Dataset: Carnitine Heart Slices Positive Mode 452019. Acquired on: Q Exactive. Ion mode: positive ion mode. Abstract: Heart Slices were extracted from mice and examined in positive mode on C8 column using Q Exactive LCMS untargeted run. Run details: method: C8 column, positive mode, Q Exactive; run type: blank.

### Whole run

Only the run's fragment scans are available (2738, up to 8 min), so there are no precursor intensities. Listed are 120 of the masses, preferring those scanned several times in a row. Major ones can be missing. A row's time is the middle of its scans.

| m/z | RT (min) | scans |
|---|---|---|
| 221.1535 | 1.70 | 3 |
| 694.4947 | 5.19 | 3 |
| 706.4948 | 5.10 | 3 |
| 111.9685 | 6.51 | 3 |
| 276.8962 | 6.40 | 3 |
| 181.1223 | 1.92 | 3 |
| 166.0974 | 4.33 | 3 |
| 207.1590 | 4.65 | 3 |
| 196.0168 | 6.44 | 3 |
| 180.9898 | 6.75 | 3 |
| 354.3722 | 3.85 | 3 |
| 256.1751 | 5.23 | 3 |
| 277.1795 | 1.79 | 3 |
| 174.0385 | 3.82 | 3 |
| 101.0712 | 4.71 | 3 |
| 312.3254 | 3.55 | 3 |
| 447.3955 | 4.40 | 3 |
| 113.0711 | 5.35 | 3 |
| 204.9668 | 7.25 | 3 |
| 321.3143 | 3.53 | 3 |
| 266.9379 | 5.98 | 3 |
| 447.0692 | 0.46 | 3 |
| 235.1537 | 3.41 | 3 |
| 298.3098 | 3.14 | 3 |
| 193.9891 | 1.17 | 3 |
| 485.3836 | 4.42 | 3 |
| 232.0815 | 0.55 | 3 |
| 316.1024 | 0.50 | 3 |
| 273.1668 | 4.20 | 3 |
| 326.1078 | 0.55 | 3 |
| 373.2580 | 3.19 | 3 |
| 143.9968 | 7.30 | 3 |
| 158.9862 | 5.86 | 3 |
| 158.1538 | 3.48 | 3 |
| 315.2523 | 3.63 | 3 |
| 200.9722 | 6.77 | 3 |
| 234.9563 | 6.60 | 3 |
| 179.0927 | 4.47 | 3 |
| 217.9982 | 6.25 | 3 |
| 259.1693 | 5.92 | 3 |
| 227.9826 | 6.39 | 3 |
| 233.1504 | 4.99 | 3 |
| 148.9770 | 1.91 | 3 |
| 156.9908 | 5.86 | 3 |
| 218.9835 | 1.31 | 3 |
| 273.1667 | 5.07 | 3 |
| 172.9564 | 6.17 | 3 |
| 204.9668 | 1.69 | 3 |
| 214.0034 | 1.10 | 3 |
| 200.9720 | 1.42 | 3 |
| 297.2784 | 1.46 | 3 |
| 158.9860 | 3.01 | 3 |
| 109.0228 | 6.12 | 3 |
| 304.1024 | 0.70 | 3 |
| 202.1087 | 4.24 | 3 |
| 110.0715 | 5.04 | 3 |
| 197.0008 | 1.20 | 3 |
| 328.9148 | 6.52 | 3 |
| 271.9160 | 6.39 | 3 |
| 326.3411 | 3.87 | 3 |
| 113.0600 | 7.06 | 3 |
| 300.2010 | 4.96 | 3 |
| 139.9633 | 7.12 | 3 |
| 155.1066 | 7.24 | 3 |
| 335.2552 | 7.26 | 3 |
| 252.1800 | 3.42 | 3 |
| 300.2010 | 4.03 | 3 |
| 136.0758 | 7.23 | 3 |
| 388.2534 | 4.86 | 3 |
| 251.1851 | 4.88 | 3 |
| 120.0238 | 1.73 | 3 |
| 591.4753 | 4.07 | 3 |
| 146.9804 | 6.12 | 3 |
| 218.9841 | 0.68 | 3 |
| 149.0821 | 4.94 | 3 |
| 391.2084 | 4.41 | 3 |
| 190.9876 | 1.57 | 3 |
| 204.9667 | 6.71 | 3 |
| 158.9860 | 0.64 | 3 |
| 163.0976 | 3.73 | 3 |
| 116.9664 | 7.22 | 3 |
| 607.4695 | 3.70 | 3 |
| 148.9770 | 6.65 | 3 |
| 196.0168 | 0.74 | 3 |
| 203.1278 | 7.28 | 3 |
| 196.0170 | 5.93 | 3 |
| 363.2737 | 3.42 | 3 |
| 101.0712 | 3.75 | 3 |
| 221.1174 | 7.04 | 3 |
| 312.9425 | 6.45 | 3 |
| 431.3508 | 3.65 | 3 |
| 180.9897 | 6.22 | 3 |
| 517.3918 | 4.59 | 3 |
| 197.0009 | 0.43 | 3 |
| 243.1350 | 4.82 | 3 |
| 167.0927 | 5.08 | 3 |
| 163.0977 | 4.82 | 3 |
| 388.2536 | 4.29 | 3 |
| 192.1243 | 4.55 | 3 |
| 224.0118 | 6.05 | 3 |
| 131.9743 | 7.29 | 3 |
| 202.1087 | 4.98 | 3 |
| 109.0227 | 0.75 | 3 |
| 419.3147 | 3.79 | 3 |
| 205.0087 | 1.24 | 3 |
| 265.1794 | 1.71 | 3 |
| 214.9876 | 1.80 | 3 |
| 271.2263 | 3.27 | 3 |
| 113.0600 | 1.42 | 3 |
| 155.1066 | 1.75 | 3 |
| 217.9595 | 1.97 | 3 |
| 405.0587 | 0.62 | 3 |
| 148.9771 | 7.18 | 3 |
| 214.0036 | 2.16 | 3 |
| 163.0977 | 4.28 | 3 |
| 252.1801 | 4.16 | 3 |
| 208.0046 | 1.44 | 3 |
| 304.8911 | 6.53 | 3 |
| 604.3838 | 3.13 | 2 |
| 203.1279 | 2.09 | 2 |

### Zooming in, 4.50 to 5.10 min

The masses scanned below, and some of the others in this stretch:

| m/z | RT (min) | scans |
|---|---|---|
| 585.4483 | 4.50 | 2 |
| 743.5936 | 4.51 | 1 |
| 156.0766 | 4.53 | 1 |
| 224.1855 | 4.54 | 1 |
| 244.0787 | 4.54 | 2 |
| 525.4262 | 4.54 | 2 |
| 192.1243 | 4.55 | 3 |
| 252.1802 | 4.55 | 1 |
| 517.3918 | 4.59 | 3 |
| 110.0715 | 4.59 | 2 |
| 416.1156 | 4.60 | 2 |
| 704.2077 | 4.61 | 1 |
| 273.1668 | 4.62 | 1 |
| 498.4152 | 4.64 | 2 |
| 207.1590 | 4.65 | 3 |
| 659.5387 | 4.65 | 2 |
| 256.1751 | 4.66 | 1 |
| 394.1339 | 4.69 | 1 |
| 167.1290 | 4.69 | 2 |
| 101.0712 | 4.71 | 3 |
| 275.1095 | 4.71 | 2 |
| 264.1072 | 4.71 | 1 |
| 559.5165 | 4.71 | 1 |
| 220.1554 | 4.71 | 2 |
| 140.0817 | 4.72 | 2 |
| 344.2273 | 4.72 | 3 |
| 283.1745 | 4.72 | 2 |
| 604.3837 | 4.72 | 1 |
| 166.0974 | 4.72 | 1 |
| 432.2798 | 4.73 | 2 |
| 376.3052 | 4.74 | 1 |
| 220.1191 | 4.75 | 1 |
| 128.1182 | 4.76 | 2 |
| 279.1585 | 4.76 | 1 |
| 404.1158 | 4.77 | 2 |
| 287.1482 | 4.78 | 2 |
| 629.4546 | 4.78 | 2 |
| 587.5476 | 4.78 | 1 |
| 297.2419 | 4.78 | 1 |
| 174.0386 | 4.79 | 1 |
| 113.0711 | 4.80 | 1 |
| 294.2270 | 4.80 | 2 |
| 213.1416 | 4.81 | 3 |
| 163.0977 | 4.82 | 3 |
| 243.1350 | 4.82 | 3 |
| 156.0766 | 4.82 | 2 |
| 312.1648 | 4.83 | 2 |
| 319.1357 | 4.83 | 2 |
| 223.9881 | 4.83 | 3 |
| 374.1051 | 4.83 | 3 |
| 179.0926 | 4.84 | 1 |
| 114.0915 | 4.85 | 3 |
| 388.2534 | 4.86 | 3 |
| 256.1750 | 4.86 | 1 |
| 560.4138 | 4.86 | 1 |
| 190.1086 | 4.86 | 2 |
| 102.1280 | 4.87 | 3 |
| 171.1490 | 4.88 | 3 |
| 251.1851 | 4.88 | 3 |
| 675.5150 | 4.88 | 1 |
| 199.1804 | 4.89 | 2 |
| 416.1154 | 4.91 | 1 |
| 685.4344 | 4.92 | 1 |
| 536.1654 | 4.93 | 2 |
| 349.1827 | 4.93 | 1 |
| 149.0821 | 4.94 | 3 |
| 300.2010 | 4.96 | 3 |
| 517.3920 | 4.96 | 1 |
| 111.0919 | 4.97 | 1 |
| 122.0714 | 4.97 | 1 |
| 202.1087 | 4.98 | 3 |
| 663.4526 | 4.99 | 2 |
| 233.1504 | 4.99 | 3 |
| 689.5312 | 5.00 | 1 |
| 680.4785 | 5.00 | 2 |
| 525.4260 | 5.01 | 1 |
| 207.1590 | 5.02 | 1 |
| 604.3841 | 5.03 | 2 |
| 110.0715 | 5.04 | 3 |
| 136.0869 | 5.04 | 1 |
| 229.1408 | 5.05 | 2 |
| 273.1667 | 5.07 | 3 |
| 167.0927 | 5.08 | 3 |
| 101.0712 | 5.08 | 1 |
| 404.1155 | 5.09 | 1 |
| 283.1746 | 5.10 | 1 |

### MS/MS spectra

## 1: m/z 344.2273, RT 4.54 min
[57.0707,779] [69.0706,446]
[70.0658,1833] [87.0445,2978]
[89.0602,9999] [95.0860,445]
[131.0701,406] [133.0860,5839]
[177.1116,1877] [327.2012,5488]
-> heptaethylene glycol, OCCOCCOCCOCCOCCOCCOCCO or a close isomer (C14H30O8, [M+NH4]+). Class: Organooxygen compounds.
Structure candidates for C14H30O8 [M+NH4]+, most likely first: heptaethylene glycol, OCCOCCOCCOCCOCCOCCOCCO (46%); something else (54%)
Assigned peaks: 57.0707 C4H9+; 69.0706 C5H9+; 87.0445 C4H7O2+; 89.0602 C4H9O2+; 95.0860 C7H11+; 131.0701 C6H11O3+; 133.0860 C6H13O3+; 177.1116 C8H17O4+; 327.2012 C14H31O8+ loss of NH3

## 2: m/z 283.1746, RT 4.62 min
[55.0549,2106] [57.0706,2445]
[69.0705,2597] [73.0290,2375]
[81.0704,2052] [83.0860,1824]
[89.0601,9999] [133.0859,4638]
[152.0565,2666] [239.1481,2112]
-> Likely Hexaethylene glycol, OCCOCCOCCOCCOCCOCCO or a close isomer (C12H26O7, [M+H]+).
Structure candidates for C12H26O7 [M+H]+, most likely first: Hexaethylene glycol, OCCOCCOCCOCCOCCOCCO (45%); something else (55%)
Assigned peaks: 55.0549 C4H7+; 57.0706 C4H9+; 69.0705 C5H9+; 73.0290 C3H5O2+; 81.0704 C6H9+; 83.0860 C6H11+; 89.0601 C4H9O2+; 133.0859 C6H13O3+

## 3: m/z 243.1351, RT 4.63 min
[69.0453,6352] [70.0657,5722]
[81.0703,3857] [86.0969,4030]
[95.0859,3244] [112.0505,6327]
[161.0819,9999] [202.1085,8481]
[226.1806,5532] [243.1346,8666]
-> The ion is C12H15N6+. Another ion of the same compound would help confirm this.
Assigned peaks: 69.0453 C3H5N2+; 70.0657 C4H8N+; 81.0703 C6H9+; 95.0859 C7H11+; 161.0819 C8H9N4+ loss of C4H6N2; 202.1085 C10H12N5+ loss of C2H3N; 243.1346 C12H15N6+ precursor

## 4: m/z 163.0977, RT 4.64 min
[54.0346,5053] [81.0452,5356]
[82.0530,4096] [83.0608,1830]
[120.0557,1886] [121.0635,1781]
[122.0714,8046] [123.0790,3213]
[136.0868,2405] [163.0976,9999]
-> The ion is C8H11N4+.
Assigned peaks: 54.0346 C3H4N+; 81.0452 C4H5N2+ loss of C4H6N2; 83.0608 C4H7N2+ loss of C4H4N2; 120.0557 C6H6N3+ loss of C2H5N; 121.0635 C6H7N3+•; 122.0714 C6H8N3+ loss of C2H3N; 123.0790 C6H9N3+•; 136.0868 C7H10N3+ loss of HCN; 163.0976 C8H11N4+ precursor

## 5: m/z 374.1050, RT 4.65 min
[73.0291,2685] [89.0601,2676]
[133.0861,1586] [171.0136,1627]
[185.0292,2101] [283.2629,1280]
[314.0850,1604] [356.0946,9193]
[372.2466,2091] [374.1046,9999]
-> C13H21NNaO10+; most likely C13H21NO10 as [M+Na]+. No structure assigned.
Structure candidates for C13H21NO10 [M+Na]+, most likely first: N-Acetyl-9-O-acetylneuraminic acid, CC(=O)NC1C(O)CC(O)(C(=O)O)OC1C(O)C(O)COC(C)=O (10%); CC(=O)NC1C(C(O)C(O)CO)OC(O)(C(=O)O)CC1(O)C(C)=O (3%); something else (87%)
Assigned peaks: 73.0291 C3H5O2+; 89.0601 C4H9O2+; 133.0861 C6H13O3+; 185.0292 C4H9O8+; 314.0850 C11H17NNaO8+ loss of C2H4O2; 356.0946 C13H19NNaO9+ loss of H2O; 374.1046 C13H21NNaO10+ precursor

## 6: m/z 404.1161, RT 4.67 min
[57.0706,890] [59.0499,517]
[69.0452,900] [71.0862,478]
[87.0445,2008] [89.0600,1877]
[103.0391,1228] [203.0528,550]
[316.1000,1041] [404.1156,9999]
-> Candidate ion formulas, none certain: C14H23NNaO11+, score 0.55; C20H22NO6S+, score 0.39. The first would be C14H23NO11 as [M+Na]+. Under C14H23NNaO11+: assigned ions: 316.1000 C11H19NNaO8+, 203.0528 C6H12NaO6+, 103.0391 C4H7O3+, 89.0600 C4H9O2+, 87.0445 C4H7O2+, 71.0862 C5H11+, 59.0499 C3H7O+, 57.0706 C4H9+.

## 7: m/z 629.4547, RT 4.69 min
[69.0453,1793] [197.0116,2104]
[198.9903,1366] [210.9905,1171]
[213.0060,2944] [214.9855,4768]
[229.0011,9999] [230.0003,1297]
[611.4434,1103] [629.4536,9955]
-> Fragments with one fitting formula: 69.0453 C3H5N2+.

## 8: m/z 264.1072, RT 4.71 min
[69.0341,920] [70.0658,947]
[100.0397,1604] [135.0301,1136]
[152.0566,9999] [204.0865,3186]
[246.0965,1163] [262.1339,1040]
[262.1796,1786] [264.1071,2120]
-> Tentative composition C10H18NO7+. The call may need more than this one scan.

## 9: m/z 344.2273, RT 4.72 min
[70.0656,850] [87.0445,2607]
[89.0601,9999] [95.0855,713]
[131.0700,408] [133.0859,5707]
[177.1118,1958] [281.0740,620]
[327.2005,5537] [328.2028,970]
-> heptaethylene glycol, OCCOCCOCCOCCOCCOCCOCCO or a close isomer (C14H30O8, [M+NH4]+). Class: Organooxygen compounds.
Structure candidates for C14H30O8 [M+NH4]+, most likely first: heptaethylene glycol, OCCOCCOCCOCCOCCOCCOCCO (46%); something else (54%)
Assigned peaks: 87.0445 C4H7O2+; 89.0601 C4H9O2+; 95.0855 C7H11+; 131.0700 C6H11O3+; 133.0859 C6H13O3+; 177.1118 C8H17O4+; 327.2005 C14H31O8+ loss of NH3

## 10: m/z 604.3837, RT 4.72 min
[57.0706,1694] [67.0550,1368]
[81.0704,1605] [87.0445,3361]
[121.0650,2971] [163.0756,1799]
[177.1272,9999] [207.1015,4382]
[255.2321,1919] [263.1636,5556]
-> Tentatively Cc1cc(CCC(=O)OCCOCCOCCOC(=O)CCc2cc(C)c(O)c(C(C)(C)C)c2)cc(C(C)(C)C)c1O (C34H50O8, [M+NH4]+). Class: Benzene and substituted derivatives.
Structure candidates for C34H50O8 [M+NH4]+, most likely first: Cc1cc(CCC(=O)OCCOCCOCCOC(=O)CCc2cc(C)c(O)c(C(C)(C)C)c2)cc(C(C)(C)C)c1O (56%); something else (44%)
Assigned peaks: 57.0706 C4H9+; 67.0550 C5H7+; 81.0704 C6H9+; 87.0445 C4H7O2+; 121.0650 C8H9O+; 163.0756 C10H11O2+; 177.1272 C12H17O+; 207.1015 C12H15O3+; 255.2321 C16H31O2+; 263.1636 C16H23O3+

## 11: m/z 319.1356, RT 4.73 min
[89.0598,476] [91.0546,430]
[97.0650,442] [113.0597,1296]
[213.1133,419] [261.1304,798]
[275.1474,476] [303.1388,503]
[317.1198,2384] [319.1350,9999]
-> Losses from the precursor: CO2 to 275.1474. Fragments with one fitting formula: 113.0597 C6H9O2+, 97.0650 C6H9O+, 91.0546 C7H7+, 89.0598 C4H9O2+. Often a marker: 91.0546 (benzyl or tropylium), 89.0598 (polyethylene glycol unit); isomers are possible.

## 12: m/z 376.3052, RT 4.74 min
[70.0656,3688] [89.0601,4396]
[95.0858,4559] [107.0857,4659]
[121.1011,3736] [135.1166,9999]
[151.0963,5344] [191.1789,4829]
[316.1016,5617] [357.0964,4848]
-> The ion is C20H42NO5+.
Assigned peaks: 95.0858 C7H11+; 107.0857 C8H11+; 121.1011 C9H13+; 135.1166 C10H15+; 151.0963 C6H15O4+; 191.1789 C14H23+

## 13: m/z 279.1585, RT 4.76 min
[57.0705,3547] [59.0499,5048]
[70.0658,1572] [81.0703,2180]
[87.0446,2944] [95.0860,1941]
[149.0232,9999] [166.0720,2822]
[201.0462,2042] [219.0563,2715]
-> Fragments with one fitting formula: 95.0860 C7H11+, 87.0446 C4H7O2+, 81.0703 C6H9+, 70.0658 C4H8N+, 59.0499 C3H7O+, 57.0705 C4H9+. Often a marker: 70.0658 (proline immonium); isomers are possible.

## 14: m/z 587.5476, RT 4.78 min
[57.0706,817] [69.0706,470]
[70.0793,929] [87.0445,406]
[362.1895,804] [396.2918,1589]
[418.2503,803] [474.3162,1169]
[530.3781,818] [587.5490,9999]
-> Fragments with one fitting formula: 87.0445 C4H7O2+, 69.0706 C5H9+, 57.0706 C4H9+.

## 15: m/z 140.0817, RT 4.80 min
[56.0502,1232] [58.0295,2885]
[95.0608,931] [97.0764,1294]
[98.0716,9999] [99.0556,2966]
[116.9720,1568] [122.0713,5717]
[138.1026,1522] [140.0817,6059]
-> C6H10N3O+; most likely C6H9N3O as [M+H]+. No structure assigned.
Assigned peaks: 56.0502 C3H6N+ loss of C3H4N2O; 58.0295 C2H4NO+ loss of C4H6N2; 95.0608 C5H7N2+ loss of CH3NO; 97.0764 C5H9N2+ loss of HNCO; 98.0716 C4H8N3+ loss of C2H2O; 99.0556 C4H7N2O+ loss of C2H3N; 122.0713 C6H8N3+ loss of H2O; 140.0817 C6H10N3O+ precursor

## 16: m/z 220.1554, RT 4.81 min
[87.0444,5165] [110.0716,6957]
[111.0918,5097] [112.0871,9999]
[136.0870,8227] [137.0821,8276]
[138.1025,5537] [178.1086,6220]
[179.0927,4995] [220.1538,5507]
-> Losses from the precursor: C3H6 to 178.1086. Candidate ion formulas, none certain: C11H18N5+, score 0.90. Under C11H18N5+: fragment formulas: 178.1086 C8H12N5+, 138.1025 C7H12N3+, 137.0821 C6H9N4+, 136.0870 C7H10N3+, 112.0871 C5H10N3+, 111.0918 C6H11N2+, 110.0716 C5H8N3+.

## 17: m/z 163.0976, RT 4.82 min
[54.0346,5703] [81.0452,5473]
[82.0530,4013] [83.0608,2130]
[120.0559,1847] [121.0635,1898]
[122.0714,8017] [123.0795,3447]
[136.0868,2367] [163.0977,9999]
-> The ion is C8H11N4+.
Assigned peaks: 54.0346 C3H4N+; 81.0452 C4H5N2+ loss of C4H6N2; 83.0608 C4H7N2+ loss of C4H4N2; 120.0559 C6H6N3+ loss of C2H5N; 121.0635 C6H7N3+•; 122.0714 C6H8N3+ loss of C2H3N; 123.0795 C6H9N3+•; 136.0868 C7H10N3+ loss of HCN; 163.0977 C8H11N4+ precursor

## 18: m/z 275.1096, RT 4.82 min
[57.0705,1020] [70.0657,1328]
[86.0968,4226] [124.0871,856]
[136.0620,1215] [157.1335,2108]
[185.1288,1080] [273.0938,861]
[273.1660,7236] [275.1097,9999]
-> Fragments with one fitting formula: 136.0620 C5H6N5+, 70.0657 C4H8N+, 57.0705 C4H9+. Often a marker: 136.0620 (protonated adenine), 70.0657 (proline immonium); isomers are possible.

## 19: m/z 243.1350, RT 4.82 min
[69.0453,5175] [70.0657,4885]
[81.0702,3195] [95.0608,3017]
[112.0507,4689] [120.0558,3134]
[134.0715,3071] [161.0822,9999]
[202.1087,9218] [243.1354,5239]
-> The ion is C12H15N6+. Another ion of the same compound would help confirm this.
Assigned peaks: 69.0453 C3H5N2+; 70.0657 C4H8N+; 81.0702 C6H9+; 95.0608 C5H7N2+; 120.0558 C6H6N3+; 134.0715 C7H8N3+; 161.0822 C8H9N4+ loss of C4H6N2; 202.1087 C10H12N5+ loss of C2H3N; 243.1354 C12H15N6+ precursor

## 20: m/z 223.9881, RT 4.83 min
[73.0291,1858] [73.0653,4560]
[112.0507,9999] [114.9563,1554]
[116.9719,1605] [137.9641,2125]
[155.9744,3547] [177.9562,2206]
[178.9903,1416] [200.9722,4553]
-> Reads as inorganic or metal-containing ion. A better scan would help confirm this.

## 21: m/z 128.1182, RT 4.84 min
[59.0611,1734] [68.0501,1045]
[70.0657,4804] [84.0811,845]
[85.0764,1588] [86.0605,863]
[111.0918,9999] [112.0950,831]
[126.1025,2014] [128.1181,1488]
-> The ion is C6H14N3+.
Assigned peaks: 59.0611 C2H7N2+ loss of C4H7N; 68.0501 C4H6N+ loss of C2H8N2; 70.0657 C4H8N+ loss of C2H6N2; 84.0811 C5H10N+ loss of CH4N2; 85.0764 C4H9N2+ loss of C2H5N; 111.0918 C6H11N2+ loss of NH3; 128.1181 C6H14N3+ precursor

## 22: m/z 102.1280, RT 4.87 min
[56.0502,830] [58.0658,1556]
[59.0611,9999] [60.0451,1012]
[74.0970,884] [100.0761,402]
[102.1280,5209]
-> The ion is C6H16N+. A better scan would help confirm this. Much of the strong signal is not assigned to this ion.

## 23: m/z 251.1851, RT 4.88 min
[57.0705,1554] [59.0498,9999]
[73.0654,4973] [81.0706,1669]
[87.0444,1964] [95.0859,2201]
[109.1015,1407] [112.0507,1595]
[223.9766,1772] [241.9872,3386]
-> Tentative composition C12H27O5+.
Structure candidates for C12H26O5 [M+H]+, most likely first: Tetrapropylene glycol, CC(O)COC(C)COC(C)COC(C)CO (20%); CC(O)COC(C)COCC(C)OCC(C)O (13%); something else (67%)
Assigned peaks: 57.0705 C4H9+; 59.0498 C3H7O+; 73.0654 C4H9O+; 81.0706 C6H9+; 87.0444 C4H7O2+; 95.0859 C7H11+; 109.1015 C8H13+

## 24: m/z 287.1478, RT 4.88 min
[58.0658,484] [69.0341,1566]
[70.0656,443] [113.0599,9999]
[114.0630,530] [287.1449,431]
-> Tentatively C=C(C)C(=O)OCCOCCOCCOC(=O)C(=C)C (C14H22O6, [M+H]+). A better scan would help confirm this.
Structure candidates for C14H22O6 [M+H]+, most likely first: C=C(C)C(=O)OCCOCCOCCOC(=O)C(=C)C (53%); something else (47%)
Assigned peaks: 69.0341 C4H5O+; 113.0599 C6H9O2+

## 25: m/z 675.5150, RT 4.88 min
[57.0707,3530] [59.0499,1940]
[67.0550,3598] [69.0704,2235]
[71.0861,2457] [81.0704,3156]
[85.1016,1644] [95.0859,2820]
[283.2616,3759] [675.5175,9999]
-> Fragments with one fitting formula: 95.0859 C7H11+, 85.1016 C6H13+, 81.0704 C6H9+, 71.0861 C5H11+, 69.0704 C5H9+.

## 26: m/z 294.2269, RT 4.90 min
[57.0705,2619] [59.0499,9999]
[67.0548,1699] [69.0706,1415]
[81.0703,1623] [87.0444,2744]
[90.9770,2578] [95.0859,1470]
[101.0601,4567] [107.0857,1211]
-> Tentative composition C14H32NO5+. A better scan would help confirm this.
Assigned peaks: 57.0705 C4H9+; 59.0499 C3H7O+; 67.0548 C5H7+; 69.0706 C5H9+; 81.0703 C6H9+; 87.0444 C4H7O2+; 95.0859 C7H11+; 101.0601 C5H9O2+; 107.0857 C8H11+

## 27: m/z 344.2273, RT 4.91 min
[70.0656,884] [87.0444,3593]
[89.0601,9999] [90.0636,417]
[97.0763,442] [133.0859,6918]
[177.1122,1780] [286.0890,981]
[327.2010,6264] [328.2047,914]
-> heptaethylene glycol, OCCOCCOCCOCCOCCOCCOCCO or a close isomer (C14H30O8, [M+NH4]+). Class: Organooxygen compounds.
Structure candidates for C14H30O8 [M+NH4]+, most likely first: heptaethylene glycol, OCCOCCOCCOCCOCCOCCOCCO (46%); something else (54%)
Assigned peaks: 87.0444 C4H7O2+; 89.0601 C4H9O2+; 133.0859 C6H13O3+; 177.1122 C8H17O4+; 327.2010 C14H31O8+ loss of NH3

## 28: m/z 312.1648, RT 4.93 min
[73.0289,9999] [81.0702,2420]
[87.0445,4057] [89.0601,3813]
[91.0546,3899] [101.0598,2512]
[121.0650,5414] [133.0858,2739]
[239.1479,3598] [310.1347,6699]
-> Fragments with one fitting formula: 133.0858 C6H13O3+, 121.0650 C8H9O+, 101.0598 C5H9O2+, 91.0546 C7H7+, 89.0601 C4H9O2+, 87.0445 C4H7O2+, 81.0702 C6H9+, 73.0289 C3H5O2+. Often a marker: 133.0858 (polyethylene glycol unit), 91.0546 (benzyl or tropylium), 89.0601 (polyethylene glycol unit); isomers are possible.

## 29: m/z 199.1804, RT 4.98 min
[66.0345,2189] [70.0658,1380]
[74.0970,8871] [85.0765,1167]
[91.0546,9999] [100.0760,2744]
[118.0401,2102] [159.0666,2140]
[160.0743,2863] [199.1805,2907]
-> Tentative composition C11H23N2O+. The call may need more than this one scan.
Structure candidates for C11H22N2O [M+H]+, most likely first: 3-cyclohexyl-1,1-diethylurea, CCN(CC)C(=O)NC1CCCCC1 (30%); 3-(cyclopentylmethyl)-1,1-diethylurea, CCN(CC)C(=O)NCC1CCCC1 (4%); something else (66%)
Assigned peaks: 66.0345 C4H4N+; 70.0658 C4H8N+; 74.0970 C4H12N+; 85.0765 C4H9N2+; 91.0546 C7H7+; 100.0760 C5H10NO+ loss of C6H13N; 199.1805 C11H23N2O+ precursor

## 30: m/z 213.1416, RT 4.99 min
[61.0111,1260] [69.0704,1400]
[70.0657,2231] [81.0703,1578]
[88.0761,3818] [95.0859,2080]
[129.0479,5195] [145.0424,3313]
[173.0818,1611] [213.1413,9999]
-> Fragments with one fitting formula: 95.0859 C7H11+, 81.0703 C6H9+, 70.0657 C4H8N+, 69.0704 C5H9+. Often a marker: 70.0657 (proline immonium); isomers are possible.

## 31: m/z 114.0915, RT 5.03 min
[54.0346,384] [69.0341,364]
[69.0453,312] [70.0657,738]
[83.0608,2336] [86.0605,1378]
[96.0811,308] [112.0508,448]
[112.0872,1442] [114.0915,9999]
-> C6H12NO+; most likely C6H11NO as [M+H]+. No structure assigned.

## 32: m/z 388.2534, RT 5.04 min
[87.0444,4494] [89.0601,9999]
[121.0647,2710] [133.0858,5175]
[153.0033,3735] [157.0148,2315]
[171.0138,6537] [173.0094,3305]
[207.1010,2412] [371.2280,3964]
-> Likely Octaethylene glycol, OCCOCCOCCOCCOCCOCCOCCOCCO (C16H34O9, [M+NH4]+).
Structure candidates for C16H34O9 [M+NH4]+, most likely first: Octaethylene glycol, OCCOCCOCCOCCOCCOCCOCCOCCO (83%); something else (17%)
Assigned peaks: 87.0444 C4H7O2+; 89.0601 C4H9O2+; 121.0647 C8H9O+; 133.0858 C6H13O3+; 207.1010 C12H15O3+; 371.2280 C16H35O9+ loss of NH3

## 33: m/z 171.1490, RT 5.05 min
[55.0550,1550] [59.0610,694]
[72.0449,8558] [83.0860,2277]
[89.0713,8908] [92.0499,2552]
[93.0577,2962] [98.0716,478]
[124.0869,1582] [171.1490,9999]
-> C9H19N2O+; most likely C9H18N2O as [M+H]+. No structure assigned.
Structure candidates for C9H18N2O [M+H]+, most likely first: 3-Cyclohexyl-1,1-dimethylurea, CN(C)C(=O)NC1CCCCC1 (35%); something else (65%)
Assigned peaks: 55.0550 C4H7+; 59.0610 C2H7N2+; 72.0449 C3H6NO+ loss of C6H13N; 83.0860 C6H11+ loss of C3H8N2O; 89.0713 C3H9N2O+ loss of C6H10; 92.0499 C6H6N+; 93.0577 C6H7N+•

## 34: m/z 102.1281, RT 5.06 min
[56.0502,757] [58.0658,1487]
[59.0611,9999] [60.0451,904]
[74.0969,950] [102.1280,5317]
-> The ion is C6H16N+. Much of the strong signal is not assigned to this ion.

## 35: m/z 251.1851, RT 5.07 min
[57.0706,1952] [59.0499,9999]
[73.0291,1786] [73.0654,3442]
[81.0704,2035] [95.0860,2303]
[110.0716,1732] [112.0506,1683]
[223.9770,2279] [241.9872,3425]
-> Fragments with one fitting formula: 112.0506 C4H6N3O+, 110.0716 C5H8N3+, 95.0860 C7H11+, 81.0704 C6H9+, 73.0654 C4H9O+, 59.0499 C3H7O+. Often a marker: 110.0716 (histidine immonium); isomers are possible.

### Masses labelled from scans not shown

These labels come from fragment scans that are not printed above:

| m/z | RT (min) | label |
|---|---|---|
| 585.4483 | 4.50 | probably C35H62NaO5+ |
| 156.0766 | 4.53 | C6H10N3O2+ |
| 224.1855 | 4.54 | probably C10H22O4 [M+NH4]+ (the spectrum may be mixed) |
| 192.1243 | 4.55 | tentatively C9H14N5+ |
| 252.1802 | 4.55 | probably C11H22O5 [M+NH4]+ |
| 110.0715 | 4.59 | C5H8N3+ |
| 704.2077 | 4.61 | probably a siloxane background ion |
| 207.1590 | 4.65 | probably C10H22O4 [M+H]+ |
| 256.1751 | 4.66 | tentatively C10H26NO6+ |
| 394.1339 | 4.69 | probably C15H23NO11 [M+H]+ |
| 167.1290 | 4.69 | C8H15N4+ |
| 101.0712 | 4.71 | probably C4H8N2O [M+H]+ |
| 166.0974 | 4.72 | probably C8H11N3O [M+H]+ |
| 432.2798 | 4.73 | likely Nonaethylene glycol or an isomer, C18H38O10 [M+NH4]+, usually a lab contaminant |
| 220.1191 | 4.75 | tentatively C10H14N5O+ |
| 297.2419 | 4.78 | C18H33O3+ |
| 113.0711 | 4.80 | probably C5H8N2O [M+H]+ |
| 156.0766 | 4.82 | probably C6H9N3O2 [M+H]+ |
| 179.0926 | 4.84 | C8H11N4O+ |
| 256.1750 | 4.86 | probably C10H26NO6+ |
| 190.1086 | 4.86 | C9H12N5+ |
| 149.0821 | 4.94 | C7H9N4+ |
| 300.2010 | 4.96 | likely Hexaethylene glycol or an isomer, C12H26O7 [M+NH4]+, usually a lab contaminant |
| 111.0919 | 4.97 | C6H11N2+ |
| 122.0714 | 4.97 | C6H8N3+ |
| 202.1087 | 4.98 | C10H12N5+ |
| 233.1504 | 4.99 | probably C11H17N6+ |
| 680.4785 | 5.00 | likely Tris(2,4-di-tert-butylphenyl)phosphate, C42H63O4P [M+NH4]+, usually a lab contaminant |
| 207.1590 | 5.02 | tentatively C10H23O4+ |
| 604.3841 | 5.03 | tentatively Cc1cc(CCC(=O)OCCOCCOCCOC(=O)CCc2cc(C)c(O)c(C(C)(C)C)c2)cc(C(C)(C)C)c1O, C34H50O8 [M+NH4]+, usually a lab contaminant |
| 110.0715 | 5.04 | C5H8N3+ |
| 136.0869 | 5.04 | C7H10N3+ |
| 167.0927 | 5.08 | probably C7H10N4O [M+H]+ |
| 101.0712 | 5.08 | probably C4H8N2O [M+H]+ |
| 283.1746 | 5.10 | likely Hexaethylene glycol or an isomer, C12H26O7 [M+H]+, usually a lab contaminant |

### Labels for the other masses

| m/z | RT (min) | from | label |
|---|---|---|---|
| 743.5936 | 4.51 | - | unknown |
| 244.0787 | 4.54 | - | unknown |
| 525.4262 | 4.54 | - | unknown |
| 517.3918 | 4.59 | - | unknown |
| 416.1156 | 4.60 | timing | probably [M+Na]+ of the molecule that gives 394.1339 (C15H23NO11) |
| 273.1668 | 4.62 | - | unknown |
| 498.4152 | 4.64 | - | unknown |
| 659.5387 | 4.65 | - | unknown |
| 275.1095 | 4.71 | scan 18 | unknown |
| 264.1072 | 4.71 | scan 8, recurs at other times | tentatively C10H18NO7+ (perhaps background, or a peak's tail) |
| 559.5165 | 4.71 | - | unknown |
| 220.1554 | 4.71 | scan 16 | unknown |
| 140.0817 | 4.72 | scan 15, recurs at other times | probably C6H9N3O [M+H]+ (perhaps background, or a peak's tail) |
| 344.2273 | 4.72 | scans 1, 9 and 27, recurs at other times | heptaethylene glycol or an isomer, C14H30O8 [M+NH4]+, usually a lab contaminant (perhaps background, or a peak's tail) |
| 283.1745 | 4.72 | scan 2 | likely Hexaethylene glycol or an isomer, C12H26O7 [M+H]+, usually a lab contaminant |
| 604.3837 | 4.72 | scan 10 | tentatively Cc1cc(CCC(=O)OCCOCCOCCOC(=O)CCc2cc(C)c(O)c(C(C)(C)C)c2)cc(C(C)(C)C)c1O, C34H50O8 [M+NH4]+, usually a lab contaminant |
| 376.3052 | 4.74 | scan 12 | C20H42NO5+ |
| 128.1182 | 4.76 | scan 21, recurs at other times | C6H14N3+ (perhaps background, or a peak's tail) |
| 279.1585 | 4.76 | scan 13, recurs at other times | unknown (perhaps background, or a peak's tail) |
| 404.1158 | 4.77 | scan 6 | unknown |
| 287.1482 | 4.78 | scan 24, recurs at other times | tentatively C=C(C)C(=O)OCCOCCOCCOC(=O)C(=C)C, C14H22O6 [M+H]+, usually a lab contaminant (perhaps background, or a peak's tail) |
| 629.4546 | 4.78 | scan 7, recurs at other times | unknown (perhaps background, or a peak's tail) |
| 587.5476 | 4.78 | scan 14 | unknown |
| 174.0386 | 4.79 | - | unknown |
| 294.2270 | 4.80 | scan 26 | tentatively C14H32NO5+ |
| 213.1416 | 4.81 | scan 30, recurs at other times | unknown (perhaps background, or a peak's tail) |
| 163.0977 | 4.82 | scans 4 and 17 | C8H11N4+ |
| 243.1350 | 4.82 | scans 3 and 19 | probably C12H15N6+ |
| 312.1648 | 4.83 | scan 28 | unknown |
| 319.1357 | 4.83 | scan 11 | unknown |
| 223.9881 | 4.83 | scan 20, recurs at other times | probably an inorganic or metal-containing ion (perhaps background, or a peak's tail) |
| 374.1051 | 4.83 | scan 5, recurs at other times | probably C13H21NO10 [M+Na]+ (perhaps background, or a peak's tail) |
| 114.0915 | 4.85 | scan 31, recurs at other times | probably C6H11NO [M+H]+ (perhaps background, or a peak's tail) |
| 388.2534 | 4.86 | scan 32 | likely Octaethylene glycol, C16H34O9 [M+NH4]+, usually a lab contaminant |
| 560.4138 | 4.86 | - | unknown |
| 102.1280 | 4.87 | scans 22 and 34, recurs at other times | probably C6H16N+ (the spectrum may be mixed) (perhaps background, or a peak's tail) |
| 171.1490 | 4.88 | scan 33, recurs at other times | probably C9H18N2O [M+H]+ (perhaps background, or a peak's tail) |
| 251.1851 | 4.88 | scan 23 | tentatively C12H27O5+ |
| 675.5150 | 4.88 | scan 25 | unknown |
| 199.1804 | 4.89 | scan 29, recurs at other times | tentatively C11H23N2O+ (perhaps background, or a peak's tail) |
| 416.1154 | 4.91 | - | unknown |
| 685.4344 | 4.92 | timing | probably [M+Na]+ of the molecule that gives 680.4785 (likely Tris(2,4-di-tert-butylphenyl)phosphate), usually a lab contaminant |
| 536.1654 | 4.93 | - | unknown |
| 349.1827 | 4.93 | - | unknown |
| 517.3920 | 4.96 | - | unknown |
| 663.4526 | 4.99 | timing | probably [M+H]+ of the molecule that gives 680.4785 (likely Tris(2,4-di-tert-butylphenyl)phosphate), usually a lab contaminant |
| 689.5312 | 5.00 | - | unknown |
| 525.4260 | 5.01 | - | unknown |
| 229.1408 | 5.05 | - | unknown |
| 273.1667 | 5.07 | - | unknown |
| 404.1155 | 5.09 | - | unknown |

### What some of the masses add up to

- At 4.69 min, 2 masses probably come from one molecule, C15H23NO11: 394.1339 [M+H]+ and 416.1156 [M+Na]+.
- At 5.00 min, 3 masses probably come from one molecule, likely Tris(2,4-di-tert-butylphenyl)phosphate (C42H63O4P), usually a lab contaminant: 680.4785 [M+NH4]+, 663.4526 [M+H]+ and 685.4344 [M+Na]+.